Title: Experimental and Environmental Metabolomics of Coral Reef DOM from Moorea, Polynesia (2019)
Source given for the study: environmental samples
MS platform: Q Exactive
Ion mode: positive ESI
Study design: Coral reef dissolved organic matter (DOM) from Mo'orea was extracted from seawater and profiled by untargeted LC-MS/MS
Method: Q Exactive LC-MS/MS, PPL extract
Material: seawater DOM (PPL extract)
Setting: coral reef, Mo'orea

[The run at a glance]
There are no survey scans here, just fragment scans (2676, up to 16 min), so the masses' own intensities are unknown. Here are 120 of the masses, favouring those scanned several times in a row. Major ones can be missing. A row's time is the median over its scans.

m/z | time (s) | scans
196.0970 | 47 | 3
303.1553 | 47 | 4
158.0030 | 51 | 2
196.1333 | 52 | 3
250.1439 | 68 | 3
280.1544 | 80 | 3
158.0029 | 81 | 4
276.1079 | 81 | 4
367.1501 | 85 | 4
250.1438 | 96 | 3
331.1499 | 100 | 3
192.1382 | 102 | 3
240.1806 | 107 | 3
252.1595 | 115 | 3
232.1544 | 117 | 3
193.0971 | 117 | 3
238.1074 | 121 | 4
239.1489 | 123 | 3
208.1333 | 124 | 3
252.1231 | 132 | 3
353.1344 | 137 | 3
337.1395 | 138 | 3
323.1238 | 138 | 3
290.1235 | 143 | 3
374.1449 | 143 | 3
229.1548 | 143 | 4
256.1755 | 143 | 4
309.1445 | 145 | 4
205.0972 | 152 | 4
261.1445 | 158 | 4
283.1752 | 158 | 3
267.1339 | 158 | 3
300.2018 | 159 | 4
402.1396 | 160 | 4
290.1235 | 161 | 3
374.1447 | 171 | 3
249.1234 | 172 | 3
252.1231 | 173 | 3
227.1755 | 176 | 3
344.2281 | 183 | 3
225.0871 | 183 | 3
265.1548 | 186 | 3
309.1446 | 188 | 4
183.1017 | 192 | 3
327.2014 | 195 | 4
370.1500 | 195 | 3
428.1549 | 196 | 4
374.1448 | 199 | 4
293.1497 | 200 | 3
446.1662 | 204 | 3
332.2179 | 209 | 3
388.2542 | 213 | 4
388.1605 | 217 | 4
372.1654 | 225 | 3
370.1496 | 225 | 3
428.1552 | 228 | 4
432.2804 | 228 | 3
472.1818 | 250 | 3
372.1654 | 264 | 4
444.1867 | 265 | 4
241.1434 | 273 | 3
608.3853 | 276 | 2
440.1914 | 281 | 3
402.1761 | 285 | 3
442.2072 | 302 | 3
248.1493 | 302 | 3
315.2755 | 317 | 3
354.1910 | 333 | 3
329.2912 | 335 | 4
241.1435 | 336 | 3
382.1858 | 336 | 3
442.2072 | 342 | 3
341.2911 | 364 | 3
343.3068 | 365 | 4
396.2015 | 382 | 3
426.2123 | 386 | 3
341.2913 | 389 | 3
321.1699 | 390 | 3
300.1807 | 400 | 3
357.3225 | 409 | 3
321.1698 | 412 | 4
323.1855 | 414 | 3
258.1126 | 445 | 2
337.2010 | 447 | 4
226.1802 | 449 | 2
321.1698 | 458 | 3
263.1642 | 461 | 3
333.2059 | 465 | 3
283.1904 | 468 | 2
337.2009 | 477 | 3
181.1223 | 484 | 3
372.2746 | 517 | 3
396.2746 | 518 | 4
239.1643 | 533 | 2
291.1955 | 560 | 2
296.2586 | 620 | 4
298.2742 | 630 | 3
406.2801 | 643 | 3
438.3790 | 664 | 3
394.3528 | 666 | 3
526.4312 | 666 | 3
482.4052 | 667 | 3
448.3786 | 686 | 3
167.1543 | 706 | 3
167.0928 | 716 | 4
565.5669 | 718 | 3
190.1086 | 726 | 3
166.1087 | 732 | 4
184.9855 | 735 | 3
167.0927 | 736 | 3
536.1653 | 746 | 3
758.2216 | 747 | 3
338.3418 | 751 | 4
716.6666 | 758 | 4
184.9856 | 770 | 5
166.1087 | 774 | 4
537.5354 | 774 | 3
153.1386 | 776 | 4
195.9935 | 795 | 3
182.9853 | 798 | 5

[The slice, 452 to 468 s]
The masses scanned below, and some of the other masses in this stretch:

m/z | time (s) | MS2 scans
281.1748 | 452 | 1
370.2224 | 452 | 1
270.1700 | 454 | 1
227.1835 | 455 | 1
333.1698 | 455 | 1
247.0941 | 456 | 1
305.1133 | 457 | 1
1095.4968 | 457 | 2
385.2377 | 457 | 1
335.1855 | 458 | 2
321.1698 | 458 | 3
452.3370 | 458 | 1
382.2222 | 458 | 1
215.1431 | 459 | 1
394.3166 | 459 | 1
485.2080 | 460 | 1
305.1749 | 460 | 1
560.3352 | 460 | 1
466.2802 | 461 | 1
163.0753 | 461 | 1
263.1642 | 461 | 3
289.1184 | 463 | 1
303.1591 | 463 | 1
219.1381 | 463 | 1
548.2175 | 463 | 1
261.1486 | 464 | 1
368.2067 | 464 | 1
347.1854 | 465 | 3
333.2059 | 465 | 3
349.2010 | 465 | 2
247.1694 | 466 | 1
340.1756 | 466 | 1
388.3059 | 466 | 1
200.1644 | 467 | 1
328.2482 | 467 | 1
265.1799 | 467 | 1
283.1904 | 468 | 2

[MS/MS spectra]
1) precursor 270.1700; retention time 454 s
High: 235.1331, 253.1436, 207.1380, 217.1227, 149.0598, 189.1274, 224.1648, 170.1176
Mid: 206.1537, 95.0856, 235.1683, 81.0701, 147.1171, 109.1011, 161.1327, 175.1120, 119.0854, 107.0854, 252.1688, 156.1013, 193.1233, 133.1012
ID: Composition C14H24NO4+; not identified further. (p = 1.00).
Peaks: m/z 253.1436 C14H21O4+; m/z 235.1331 C14H19O3+; m/z 224.1648 C13H22NO2+; m/z 217.1227 C14H17O2+; m/z 207.1380 C13H19O2+; m/z 206.1537 C13H20NO+; m/z 193.1233 C12H17O2+; m/z 189.1274 C13H17O+; m/z 175.1120 C12H15O+; m/z 170.1176 C9H16NO2+; m/z 161.1327 C12H17+; m/z 156.1013 C8H14NO2+; m/z 147.1171 C11H15+; m/z 133.1012 C10H13+; m/z 119.0854 C9H11+; m/z 109.1011 C8H13+; m/z 107.0854 C8H11+; m/z 95.0856 C7H11+; m/z 81.0701 C6H9+

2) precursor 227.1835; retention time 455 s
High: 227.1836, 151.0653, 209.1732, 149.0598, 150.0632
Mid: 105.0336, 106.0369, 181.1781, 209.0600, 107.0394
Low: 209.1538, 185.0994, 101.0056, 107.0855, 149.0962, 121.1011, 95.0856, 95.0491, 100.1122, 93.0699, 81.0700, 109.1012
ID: Composition C13H24NO2+; not identified further. The selected precursor is its M+1 isotope peak.

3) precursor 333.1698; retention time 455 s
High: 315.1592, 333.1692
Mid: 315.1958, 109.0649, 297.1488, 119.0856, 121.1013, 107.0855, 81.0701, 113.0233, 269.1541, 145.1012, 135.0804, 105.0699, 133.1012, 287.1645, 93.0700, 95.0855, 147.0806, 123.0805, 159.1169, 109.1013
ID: Composition C19H25O5+; not identified further. (p = 1.00).
Peaks: m/z 333.1692 precursor; m/z 315.1592 C19H23O4+; m/z 297.1488 C19H21O3+; m/z 287.1645 C18H23O3+; m/z 269.1541 C18H21O2+; m/z 159.1169 C12H15+; m/z 147.0806 C10H11O+; m/z 145.1012 C11H13+; m/z 135.0804 C9H11O+; m/z 133.1012 C10H13+; m/z 123.0805 C8H11O+; m/z 121.1013 C9H13+; m/z 119.0856 C9H11+; m/z 113.0233 C5H5O3+; m/z 109.1013 C8H13+; m/z 109.0649 C7H9O+; m/z 107.0855 C8H11+; m/z 105.0699 C8H9+; m/z 95.0855 C7H11+; m/z 93.0700 C7H9+; m/z 81.0701 C6H9+

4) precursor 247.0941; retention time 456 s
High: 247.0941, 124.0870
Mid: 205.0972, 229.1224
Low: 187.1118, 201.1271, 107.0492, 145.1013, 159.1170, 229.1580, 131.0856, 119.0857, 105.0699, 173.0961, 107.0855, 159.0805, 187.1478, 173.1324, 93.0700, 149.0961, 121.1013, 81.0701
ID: Ion C12H16NaO4+, likely [M+Na]+ of C12H16O4; structure open.

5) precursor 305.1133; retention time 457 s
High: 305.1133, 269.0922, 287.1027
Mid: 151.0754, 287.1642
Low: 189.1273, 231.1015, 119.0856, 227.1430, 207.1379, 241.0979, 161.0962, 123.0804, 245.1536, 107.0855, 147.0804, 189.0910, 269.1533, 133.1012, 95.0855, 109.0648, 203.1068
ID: Tentative composition C15H17N2O5+. (p = 0.61).
Peaks: m/z 305.1133 precursor; m/z 287.1027 C15H15N2O4+; m/z 269.0922 C15H13N2O3+; m/z 241.0979 C14H13N2O2+; m/z 231.1015 C14H15O3+; m/z 203.1068 C13H15O2+; m/z 189.1273 C13H17O+; m/z 189.0910 C12H13O2+; m/z 161.0962 C11H13O+; m/z 151.0754 C9H11O2+; m/z 147.0804 C10H11O+; m/z 133.1012 C10H13+; m/z 123.0804 C8H11O+; m/z 119.0856 C9H11+; m/z 109.0648 C7H9O+; m/z 107.0855 C8H11+; m/z 95.0855 C7H11+

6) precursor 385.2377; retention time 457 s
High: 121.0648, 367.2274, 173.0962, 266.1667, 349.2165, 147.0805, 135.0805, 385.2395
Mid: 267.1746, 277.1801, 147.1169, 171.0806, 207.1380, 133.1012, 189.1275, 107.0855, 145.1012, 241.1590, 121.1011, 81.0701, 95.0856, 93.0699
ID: Ion C24H33O4+, likely [M+H]+ of C24H32O4; structure open. (p = 0.77). Class: Steroids and steroid derivatives.
Peaks: m/z 385.2395 precursor; m/z 367.2274 C24H31O3+; m/z 349.2165 C24H29O2+; m/z 277.1801 C17H25O3+; m/z 267.1746 C19H23O+; m/z 266.1667 C19H22O+•; m/z 241.1590 C17H21O+; m/z 207.1380 C13H19O2+; m/z 189.1275 C13H17O+; m/z 173.0962 C12H13O+; m/z 171.0806 C12H11O+; m/z 147.1169 C11H15+; m/z 147.0805 C10H11O+; m/z 145.1012 C11H13+; m/z 135.0805 C9H11O+; m/z 133.1012 C10H13+; m/z 121.1011 C9H13+; m/z 121.0648 C8H9O+; m/z 107.0855 C8H11+; m/z 95.0856 C7H11+; m/z 93.0699 C7H9+; m/z 81.0701 C6H9+
Structure candidates for C24H32O4 [M+H]+, most likely first: CC(C=CC(=O)O)C1CCC2C3CCC4=CC(=O)C=CC4(C)C3CC(O)C12C (10%); CC12C=CC(=O)C=C1CCC1C2CCC2(C)C1C1CCC1C2(O)CCC(=O)O (9%); CC(=O)C1(C(C)C(=O)O)CCC2C3CCC4=CC(=O)C=CC4(C)C3CCC21C (3%); something else (78%)

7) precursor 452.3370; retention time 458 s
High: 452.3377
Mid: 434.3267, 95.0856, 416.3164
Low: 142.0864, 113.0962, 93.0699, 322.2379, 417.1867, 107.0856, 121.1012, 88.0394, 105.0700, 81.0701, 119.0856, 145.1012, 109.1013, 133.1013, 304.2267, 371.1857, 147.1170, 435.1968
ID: Composition C26H46NO5+; not identified further. (p = 0.98).
Peaks: m/z 452.3377 precursor; m/z 434.3267 C26H44NO4+; m/z 416.3164 C26H42NO3+; m/z 322.2379 C19H32NO3+; m/z 304.2267 C19H30NO2+; m/z 147.1170 C11H15+; m/z 145.1012 C11H13+; m/z 142.0864 C7H12NO2+; m/z 133.1013 C10H13+; m/z 121.1012 C9H13+; m/z 119.0856 C9H11+; m/z 113.0962 C7H13O+; m/z 109.1013 C8H13+; m/z 107.0856 C8H11+; m/z 105.0700 C8H9+; m/z 95.0856 C7H11+; m/z 93.0699 C7H9+; m/z 88.0394 C3H6NO2+; m/z 81.0701 C6H9+

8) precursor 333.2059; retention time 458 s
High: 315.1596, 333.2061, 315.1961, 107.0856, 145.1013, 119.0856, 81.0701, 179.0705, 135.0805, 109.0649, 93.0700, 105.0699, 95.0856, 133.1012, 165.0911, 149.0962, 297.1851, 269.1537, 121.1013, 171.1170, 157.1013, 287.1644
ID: Composition C20H29O4+; not identified further. (p = 1.00).
Peaks: m/z 333.2061 precursor; m/z 315.1961 C20H27O3+; m/z 297.1851 C20H25O2+; m/z 287.1644 C18H23O3+; m/z 269.1537 C18H21O2+; m/z 179.0705 C10H11O3+; m/z 171.1170 C13H15+; m/z 165.0911 C10H13O2+; m/z 157.1013 C12H13+; m/z 149.0962 C10H13O+; m/z 145.1013 C11H13+; m/z 135.0805 C9H11O+; m/z 133.1012 C10H13+; m/z 121.1013 C9H13+; m/z 119.0856 C9H11+; m/z 109.0649 C7H9O+; m/z 107.0856 C8H11+; m/z 105.0699 C8H9+; m/z 95.0856 C7H11+; m/z 93.0700 C7H9+; m/z 81.0701 C6H9+

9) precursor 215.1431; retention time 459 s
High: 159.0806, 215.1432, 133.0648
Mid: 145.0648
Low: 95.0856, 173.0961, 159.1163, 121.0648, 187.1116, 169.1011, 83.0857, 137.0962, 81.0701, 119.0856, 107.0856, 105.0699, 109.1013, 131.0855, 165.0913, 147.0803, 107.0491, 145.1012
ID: Composition C15H19O+; not identified further. (p = 1.00).
Peaks: m/z 215.1432 precursor; m/z 187.1116 C13H15O+; m/z 173.0961 C12H13O+; m/z 169.1011 C13H13+; m/z 159.1163 C12H15+; m/z 159.0806 C11H11O+; m/z 145.0648 C10H9O+; m/z 137.0962 C9H13O+; m/z 133.0648 C9H9O+; m/z 121.0648 C8H9O+; m/z 119.0856 C9H11+; m/z 107.0856 C8H11+; m/z 95.0856 C7H11+; m/z 83.0857 C6H11+; m/z 81.0701 C6H9+

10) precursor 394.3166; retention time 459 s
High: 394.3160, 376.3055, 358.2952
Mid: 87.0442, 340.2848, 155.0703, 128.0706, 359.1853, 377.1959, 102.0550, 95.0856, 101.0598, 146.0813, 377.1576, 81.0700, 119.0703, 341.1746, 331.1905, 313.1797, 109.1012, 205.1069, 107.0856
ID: Tentative composition C20H44NO6+. Another ion of the same compound would help confirm this. (p = 0.79).
Peaks: m/z 394.3160 precursor; m/z 376.3055 C20H42NO5+; m/z 358.2952 C20H40NO4+; m/z 340.2848 C20H38NO3+; m/z 205.1069 C9H17O5+; m/z 155.0703 C8H11O3+; m/z 146.0813 C6H12NO3+; m/z 128.0706 C6H10NO2+; m/z 119.0703 C5H11O3+; m/z 109.1012 C8H13+; m/z 107.0856 C8H11+; m/z 102.0550 C4H8NO2+; m/z 101.0598 C5H9O2+; m/z 95.0856 C7H11+; m/z 87.0442 C4H7O2+; m/z 81.0700 C6H9+

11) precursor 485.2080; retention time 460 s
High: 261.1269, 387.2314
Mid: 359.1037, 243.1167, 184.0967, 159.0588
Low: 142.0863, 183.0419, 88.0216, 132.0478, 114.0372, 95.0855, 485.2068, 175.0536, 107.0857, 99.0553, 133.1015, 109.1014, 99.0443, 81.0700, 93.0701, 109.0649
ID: Ion C19H38N2O8PS+, likely [M+H]+ of C19H37N2O8PS; structure open. (p = 0.75). Class: Carboxylic acids and derivatives.
Peaks: m/z 485.2068 precursor; m/z 387.2314 C19H35N2O4S+; m/z 359.1037 C11H24N2O7PS+; m/z 184.0967 C9H14NO3+; m/z 183.0419 C5H12O5P+; m/z 159.0588 C6H11N2OS+; m/z 142.0863 C7H12NO2+; m/z 132.0478 C5H10NOS+; m/z 114.0372 C5H8NS+; m/z 88.0216 C3H6NS+
Structure candidates for C19H37N2O8PS [M+H]+, most likely first: octanoyl-4'-phosphopantetheine, CCCCCCCC(=O)SCCNC(=O)CCNC(=O)C(O)C(C)(C)COP(=O)(O)O (38%); CCCCCC(=O)CCSCCNC(=O)CCNC(=O)C(O)C(C)(C)COP(=O)(O)O (13%); something else (49%)

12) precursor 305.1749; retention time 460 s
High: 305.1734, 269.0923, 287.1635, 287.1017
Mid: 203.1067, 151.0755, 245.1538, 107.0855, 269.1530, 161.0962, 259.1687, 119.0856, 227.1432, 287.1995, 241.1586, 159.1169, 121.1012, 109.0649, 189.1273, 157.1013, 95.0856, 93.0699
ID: Composition C18H25O4+; not identified further. (p = 1.00).
Peaks: m/z 305.1734 precursor; m/z 287.1635 C18H23O3+; m/z 269.1530 C18H21O2+; m/z 259.1687 C17H23O2+; m/z 245.1538 C16H21O2+; m/z 241.1586 C17H21O+; m/z 227.1432 C16H19O+; m/z 203.1067 C13H15O2+; m/z 189.1273 C13H17O+; m/z 161.0962 C11H13O+; m/z 159.1169 C12H15+; m/z 157.1013 C12H13+; m/z 151.0755 C9H11O2+; m/z 121.1012 C9H13+; m/z 119.0856 C9H11+; m/z 109.0649 C7H9O+; m/z 107.0855 C8H11+; m/z 95.0856 C7H11+; m/z 93.0699 C7H9+

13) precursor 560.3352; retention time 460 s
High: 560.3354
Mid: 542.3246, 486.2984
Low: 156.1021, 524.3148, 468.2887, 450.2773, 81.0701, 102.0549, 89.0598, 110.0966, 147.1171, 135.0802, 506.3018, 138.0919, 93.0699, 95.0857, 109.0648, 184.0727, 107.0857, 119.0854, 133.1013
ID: Tentatively the lipid LPC 20:4;O (C28H50NO8P, [M+H]+). The call may need more than this one scan. (p = 0.51).
Peaks: m/z 560.3354 precursor; m/z 542.3246 C28H49NO7P+; m/z 524.3148 C28H47NO6P+; m/z 486.2984 C25H45NO6P+; m/z 468.2887 C25H43NO5P+; m/z 450.2773 C25H41NO4P+; m/z 184.0727 C5H15NO4P+; m/z 156.1021 C8H14NO2+; m/z 147.1171 C11H15+; m/z 138.0919 C8H12NO+; m/z 135.0802 C9H11O+; m/z 133.1013 C10H13+; m/z 119.0854 C9H11+; m/z 110.0966 C7H12N+; m/z 109.0648 C7H9O+; m/z 107.0857 C8H11+; m/z 102.0549 C4H8NO2+; m/z 95.0857 C7H11+; m/z 93.0699 C7H9+; m/z 81.0701 C6H9+

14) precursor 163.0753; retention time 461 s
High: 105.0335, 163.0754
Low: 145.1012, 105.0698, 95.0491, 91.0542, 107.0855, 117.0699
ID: Composition C10H11O2+; not identified further. (p = 1.00).
Peaks: m/z 163.0754 precursor; m/z 105.0698 C8H9+; m/z 105.0335 C7H5O+

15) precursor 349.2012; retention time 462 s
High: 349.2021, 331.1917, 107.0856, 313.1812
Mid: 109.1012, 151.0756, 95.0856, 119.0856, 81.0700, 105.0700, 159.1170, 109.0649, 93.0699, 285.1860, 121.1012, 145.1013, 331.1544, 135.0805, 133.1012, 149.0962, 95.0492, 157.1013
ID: Ion C20H29O5+, likely [M+H]+ of C20H28O5; structure open. (p = 0.87).
Peaks: m/z 349.2021 precursor; m/z 285.1860 C19H25O2+; m/z 159.1170 C12H15+; m/z 157.1013 C12H13+; m/z 151.0756 C9H11O2+; m/z 149.0962 C10H13O+; m/z 145.1013 C11H13+; m/z 135.0805 C9H11O+; m/z 133.1012 C10H13+; m/z 121.1012 C9H13+; m/z 119.0856 C9H11+; m/z 109.1012 C8H13+; m/z 109.0649 C7H9O+; m/z 107.0856 C8H11+; m/z 105.0700 C8H9+; m/z 95.0856 C7H11+; m/z 95.0492 C6H7O+; m/z 93.0699 C7H9+; m/z 81.0700 C6H9+

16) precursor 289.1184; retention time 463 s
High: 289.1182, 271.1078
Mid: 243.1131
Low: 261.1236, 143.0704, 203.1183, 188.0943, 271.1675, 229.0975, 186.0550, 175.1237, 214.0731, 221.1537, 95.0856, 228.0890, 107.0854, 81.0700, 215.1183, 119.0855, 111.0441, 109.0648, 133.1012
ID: Ion C15H17N2O4+, likely [M+H]+ of C15H16N2O4; structure open. (p = 0.95).
Peaks: m/z 289.1182 precursor; m/z 271.1078 C15H15N2O3+; m/z 261.1236 C14H17N2O3+; m/z 243.1131 C14H15N2O2+; m/z 229.0975 C13H13N2O2+; m/z 215.1183 C13H15N2O+; m/z 203.1183 C12H15N2O+; m/z 188.0943 C11H12N2O+•; m/z 186.0550 C11H8NO2+; m/z 175.1237 C11H15N2+; m/z 143.0704 C7H11O3+; m/z 133.1012 C10H13+; m/z 119.0855 C9H11+; m/z 111.0441 C6H7O2+; m/z 109.0648 C7H9O+; m/z 107.0854 C8H11+; m/z 95.0856 C7H11+; m/z 81.0700 C6H9+

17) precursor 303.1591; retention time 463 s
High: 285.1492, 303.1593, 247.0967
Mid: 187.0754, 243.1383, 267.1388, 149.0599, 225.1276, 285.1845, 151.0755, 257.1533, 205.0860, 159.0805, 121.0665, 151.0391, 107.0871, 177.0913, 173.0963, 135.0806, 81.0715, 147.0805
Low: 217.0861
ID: Composition C18H23O4+; not identified further. (p = 1.00).
Peaks: m/z 303.1593 precursor; m/z 285.1492 C18H21O3+; m/z 267.1388 C18H19O2+; m/z 257.1533 C17H21O2+; m/z 247.0967 C14H15O4+; m/z 243.1383 C16H19O2+; m/z 225.1276 C16H17O+; m/z 217.0861 C13H13O3+; m/z 205.0860 C12H13O3+; m/z 187.0754 C12H11O2+; m/z 177.0913 C11H13O2+; m/z 173.0963 C12H13O+; m/z 159.0805 C11H11O+; m/z 151.0755 C9H11O2+; m/z 151.0391 C8H7O3+; m/z 149.0599 C9H9O2+; m/z 147.0805 C10H11O+; m/z 135.0806 C9H11O+

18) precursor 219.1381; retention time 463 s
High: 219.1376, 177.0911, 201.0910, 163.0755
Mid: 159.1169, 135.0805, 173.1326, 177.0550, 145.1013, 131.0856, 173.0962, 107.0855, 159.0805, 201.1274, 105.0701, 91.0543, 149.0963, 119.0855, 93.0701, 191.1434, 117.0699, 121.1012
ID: Composition C14H19O2+; not identified further. (p = 1.00).
Peaks: m/z 219.1376 precursor; m/z 201.1274 C14H17O+; m/z 191.1434 C13H19O+; m/z 177.0911 C11H13O2+; m/z 173.1326 C13H17+; m/z 173.0962 C12H13O+; m/z 163.0755 C10H11O2+; m/z 159.1169 C12H15+; m/z 159.0805 C11H11O+; m/z 149.0963 C10H13O+; m/z 145.1013 C11H13+; m/z 135.0805 C9H11O+; m/z 131.0856 C10H11+; m/z 121.1012 C9H13+; m/z 119.0855 C9H11+; m/z 117.0699 C9H9+; m/z 107.0855 C8H11+; m/z 105.0701 C8H9+; m/z 93.0701 C7H9+; m/z 91.0543 C7H7+

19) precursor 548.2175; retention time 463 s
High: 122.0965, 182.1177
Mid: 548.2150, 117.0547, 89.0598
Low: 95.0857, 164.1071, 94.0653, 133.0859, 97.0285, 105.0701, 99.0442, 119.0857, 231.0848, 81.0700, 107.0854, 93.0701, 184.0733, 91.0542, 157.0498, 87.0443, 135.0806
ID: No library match. Formula candidates: C20H38NO16+ 0.16; C33H30N3O5+ 0.09. Fragments with one fitting formula: 164.1071 C10H14NO+, 133.0859 C6H13O3+, 122.0965 C8H12N+, 119.0857 C9H11+, 117.0547 C5H9O3+, 105.0701 C8H9+, 99.0442 C5H7O2+, 97.0285 C5H5O2+, 95.0857 C7H11+, 94.0653 C6H8N+, 89.0598 C4H9O2+.

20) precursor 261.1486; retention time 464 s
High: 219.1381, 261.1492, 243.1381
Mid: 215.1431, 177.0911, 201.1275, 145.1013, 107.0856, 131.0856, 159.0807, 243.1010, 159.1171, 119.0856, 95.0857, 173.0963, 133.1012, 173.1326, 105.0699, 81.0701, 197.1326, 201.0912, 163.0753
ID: Composition C16H21O3+; not identified further. (p = 1.00).
Peaks: m/z 261.1492 precursor; m/z 243.1381 C16H19O2+; m/z 219.1381 C14H19O2+; m/z 215.1431 C15H19O+; m/z 201.1275 C14H17O+; m/z 201.0912 C13H13O2+; m/z 197.1326 C15H17+; m/z 177.0911 C11H13O2+; m/z 173.1326 C13H17+; m/z 173.0963 C12H13O+; m/z 163.0753 C10H11O2+; m/z 159.1171 C12H15+; m/z 159.0807 C11H11O+; m/z 145.1013 C11H13+; m/z 133.1012 C10H13+; m/z 131.0856 C10H11+; m/z 119.0856 C9H11+; m/z 107.0856 C8H11+; m/z 105.0699 C8H9+; m/z 95.0857 C7H11+; m/z 81.0701 C6H9+

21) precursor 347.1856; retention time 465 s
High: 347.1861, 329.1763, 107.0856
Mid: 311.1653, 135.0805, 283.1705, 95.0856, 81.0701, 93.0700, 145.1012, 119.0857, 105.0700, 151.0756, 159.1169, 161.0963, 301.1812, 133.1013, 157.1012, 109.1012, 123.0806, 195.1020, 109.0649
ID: Composition C20H27O5+; not identified further. (p = 1.00).
Peaks: m/z 347.1861 precursor; m/z 311.1653 C20H23O3+; m/z 195.1020 C11H15O3+; m/z 161.0963 C11H13O+; m/z 159.1169 C12H15+; m/z 157.1012 C12H13+; m/z 151.0756 C9H11O2+; m/z 145.1012 C11H13+; m/z 135.0805 C9H11O+; m/z 133.1013 C10H13+; m/z 123.0806 C8H11O+; m/z 119.0857 C9H11+; m/z 109.1012 C8H13+; m/z 109.0649 C7H9O+; m/z 107.0856 C8H11+; m/z 105.0700 C8H9+; m/z 95.0856 C7H11+; m/z 93.0700 C7H9+; m/z 81.0701 C6H9+

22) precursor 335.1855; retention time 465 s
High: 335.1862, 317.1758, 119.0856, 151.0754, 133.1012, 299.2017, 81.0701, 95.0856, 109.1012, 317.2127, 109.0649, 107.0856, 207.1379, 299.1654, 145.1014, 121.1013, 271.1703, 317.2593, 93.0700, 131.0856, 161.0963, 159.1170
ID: Composition C19H27O5+; not identified further. (p = 1.00).
Peaks: m/z 335.1862 precursor; m/z 317.1758 C19H25O4+; m/z 271.1703 C18H23O2+; m/z 207.1379 C13H19O2+; m/z 161.0963 C11H13O+; m/z 159.1170 C12H15+; m/z 151.0754 C9H11O2+; m/z 145.1014 C11H13+; m/z 133.1012 C10H13+; m/z 131.0856 C10H11+; m/z 121.1013 C9H13+; m/z 119.0856 C9H11+; m/z 109.1012 C8H13+; m/z 109.0649 C7H9O+; m/z 107.0856 C8H11+; m/z 95.0856 C7H11+; m/z 93.0700 C7H9+; m/z 81.0701 C6H9+

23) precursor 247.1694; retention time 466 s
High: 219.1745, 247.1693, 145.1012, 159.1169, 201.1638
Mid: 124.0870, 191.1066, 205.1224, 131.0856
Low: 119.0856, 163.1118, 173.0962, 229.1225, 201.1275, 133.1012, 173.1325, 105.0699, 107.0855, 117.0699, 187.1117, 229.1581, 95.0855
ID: Composition C16H23O2+; not identified further. (p = 1.00).
Peaks: m/z 247.1693 precursor; m/z 229.1581 C16H21O+; m/z 219.1745 C15H23O+; m/z 205.1224 C13H17O2+; m/z 201.1638 C15H21+; m/z 201.1275 C14H17O+; m/z 191.1066 C12H15O2+; m/z 187.1117 C13H15O+; m/z 173.1325 C13H17+; m/z 173.0962 C12H13O+; m/z 163.1118 C11H15O+; m/z 159.1169 C12H15+; m/z 145.1012 C11H13+; m/z 133.1012 C10H13+; m/z 131.0856 C10H11+; m/z 119.0856 C9H11+; m/z 117.0699 C9H9+; m/z 107.0855 C8H11+; m/z 105.0699 C8H9+; m/z 95.0855 C7H11+

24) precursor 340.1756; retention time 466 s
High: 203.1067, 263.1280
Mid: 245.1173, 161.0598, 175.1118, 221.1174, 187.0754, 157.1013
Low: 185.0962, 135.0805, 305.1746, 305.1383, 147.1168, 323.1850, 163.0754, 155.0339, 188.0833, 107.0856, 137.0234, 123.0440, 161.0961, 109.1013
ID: Ion C17H26NO6+, likely [M+NH4]+ of C17H22O6; structure open. (p = 1.00).
Peaks: m/z 305.1383 C17H21O5+; m/z 263.1280 C15H19O4+; m/z 245.1173 C15H17O3+; m/z 221.1174 C13H17O3+; m/z 203.1067 C13H15O2+; m/z 187.0754 C12H11O2+; m/z 185.0962 C13H13O+; m/z 175.1118 C12H15O+; m/z 163.0754 C10H11O2+; m/z 161.0961 C11H13O+; m/z 161.0598 C10H9O2+; m/z 157.1013 C12H13+; m/z 155.0339 C7H7O4+; m/z 147.1168 C11H15+; m/z 137.0234 C7H5O3+; m/z 135.0805 C9H11O+; m/z 123.0440 C7H7O2+; m/z 109.1013 C8H13+; m/z 107.0856 C8H11+

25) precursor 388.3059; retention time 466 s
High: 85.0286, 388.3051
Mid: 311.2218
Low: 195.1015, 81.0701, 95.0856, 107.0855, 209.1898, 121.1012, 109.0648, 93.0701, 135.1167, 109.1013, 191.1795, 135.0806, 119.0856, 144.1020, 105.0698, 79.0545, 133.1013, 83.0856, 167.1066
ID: CAR 14:0;O, C21H41NO5, [M+H]+; acylcarnitine by its class-specific fragments.
Peaks: m/z 388.3051 precursor; m/z 311.2218 C18H31O4+; m/z 209.1898 C14H25O+; m/z 195.1015 C11H15O3+; m/z 121.1012 C9H13+; m/z 109.0648 C7H9O+; m/z 107.0855 C8H11+; m/z 95.0856 C7H11+; m/z 93.0701 C7H9+; m/z 85.0286 C4H5O2+; m/z 81.0701 C6H9+

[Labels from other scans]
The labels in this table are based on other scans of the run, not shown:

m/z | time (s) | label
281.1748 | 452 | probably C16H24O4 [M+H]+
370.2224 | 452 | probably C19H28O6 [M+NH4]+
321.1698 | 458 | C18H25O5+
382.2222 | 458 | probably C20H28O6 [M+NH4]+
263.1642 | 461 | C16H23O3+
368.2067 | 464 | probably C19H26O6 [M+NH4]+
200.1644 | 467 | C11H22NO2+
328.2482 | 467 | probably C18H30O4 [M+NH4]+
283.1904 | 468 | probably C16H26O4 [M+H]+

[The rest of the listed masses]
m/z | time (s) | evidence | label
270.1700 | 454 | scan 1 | C14H24NO4+
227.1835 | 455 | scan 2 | perhaps an isotope peak of C13H24NO2+
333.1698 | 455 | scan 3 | C19H25O5+
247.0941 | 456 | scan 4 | probably C12H16O4 [M+Na]+
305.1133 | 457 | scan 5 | tentatively C15H17N2O5+
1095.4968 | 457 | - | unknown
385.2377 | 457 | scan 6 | probably C24H32O4 [M+H]+
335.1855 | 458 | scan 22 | C19H27O5+
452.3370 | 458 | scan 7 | C26H46NO5+
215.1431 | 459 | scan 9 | C15H19O+
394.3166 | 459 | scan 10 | tentatively C20H44NO6+
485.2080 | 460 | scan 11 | probably C19H37N2O8PS [M+H]+
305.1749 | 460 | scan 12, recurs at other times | C18H25O4+ (perhaps background, or a peak's tail)
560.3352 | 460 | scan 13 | tentatively LPC 20:4;O, C28H50NO8P [M+H]+
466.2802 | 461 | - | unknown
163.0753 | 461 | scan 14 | C10H11O2+
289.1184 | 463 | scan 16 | probably C15H16N2O4 [M+H]+
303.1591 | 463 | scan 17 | C18H23O4+
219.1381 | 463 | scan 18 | C14H19O2+
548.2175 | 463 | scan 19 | unknown
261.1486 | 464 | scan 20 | C16H21O3+
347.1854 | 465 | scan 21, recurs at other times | C20H27O5+ (perhaps background, or a peak's tail)
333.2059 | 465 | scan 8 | C20H29O4+
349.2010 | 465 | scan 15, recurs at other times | probably C20H28O5 [M+H]+ (perhaps background, or a peak's tail)
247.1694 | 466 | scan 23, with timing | probably [M+H-2H2O]+ of the molecule that gives 283.1904 (C16H26O4)
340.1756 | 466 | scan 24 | probably C17H22O6 [M+NH4]+
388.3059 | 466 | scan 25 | CAR 14:0;O, C21H41NO5 [M+H]+
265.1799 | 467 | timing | probably [M+H-H2O]+ of the molecule that gives 283.1904 (C16H26O4)

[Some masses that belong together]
- At 468 s, 3 masses probably come from one molecule, C16H26O4: 283.1904 [M+H]+, 265.1799 [M+H-H2O]+ and 247.1694 [M+H-2H2O]+.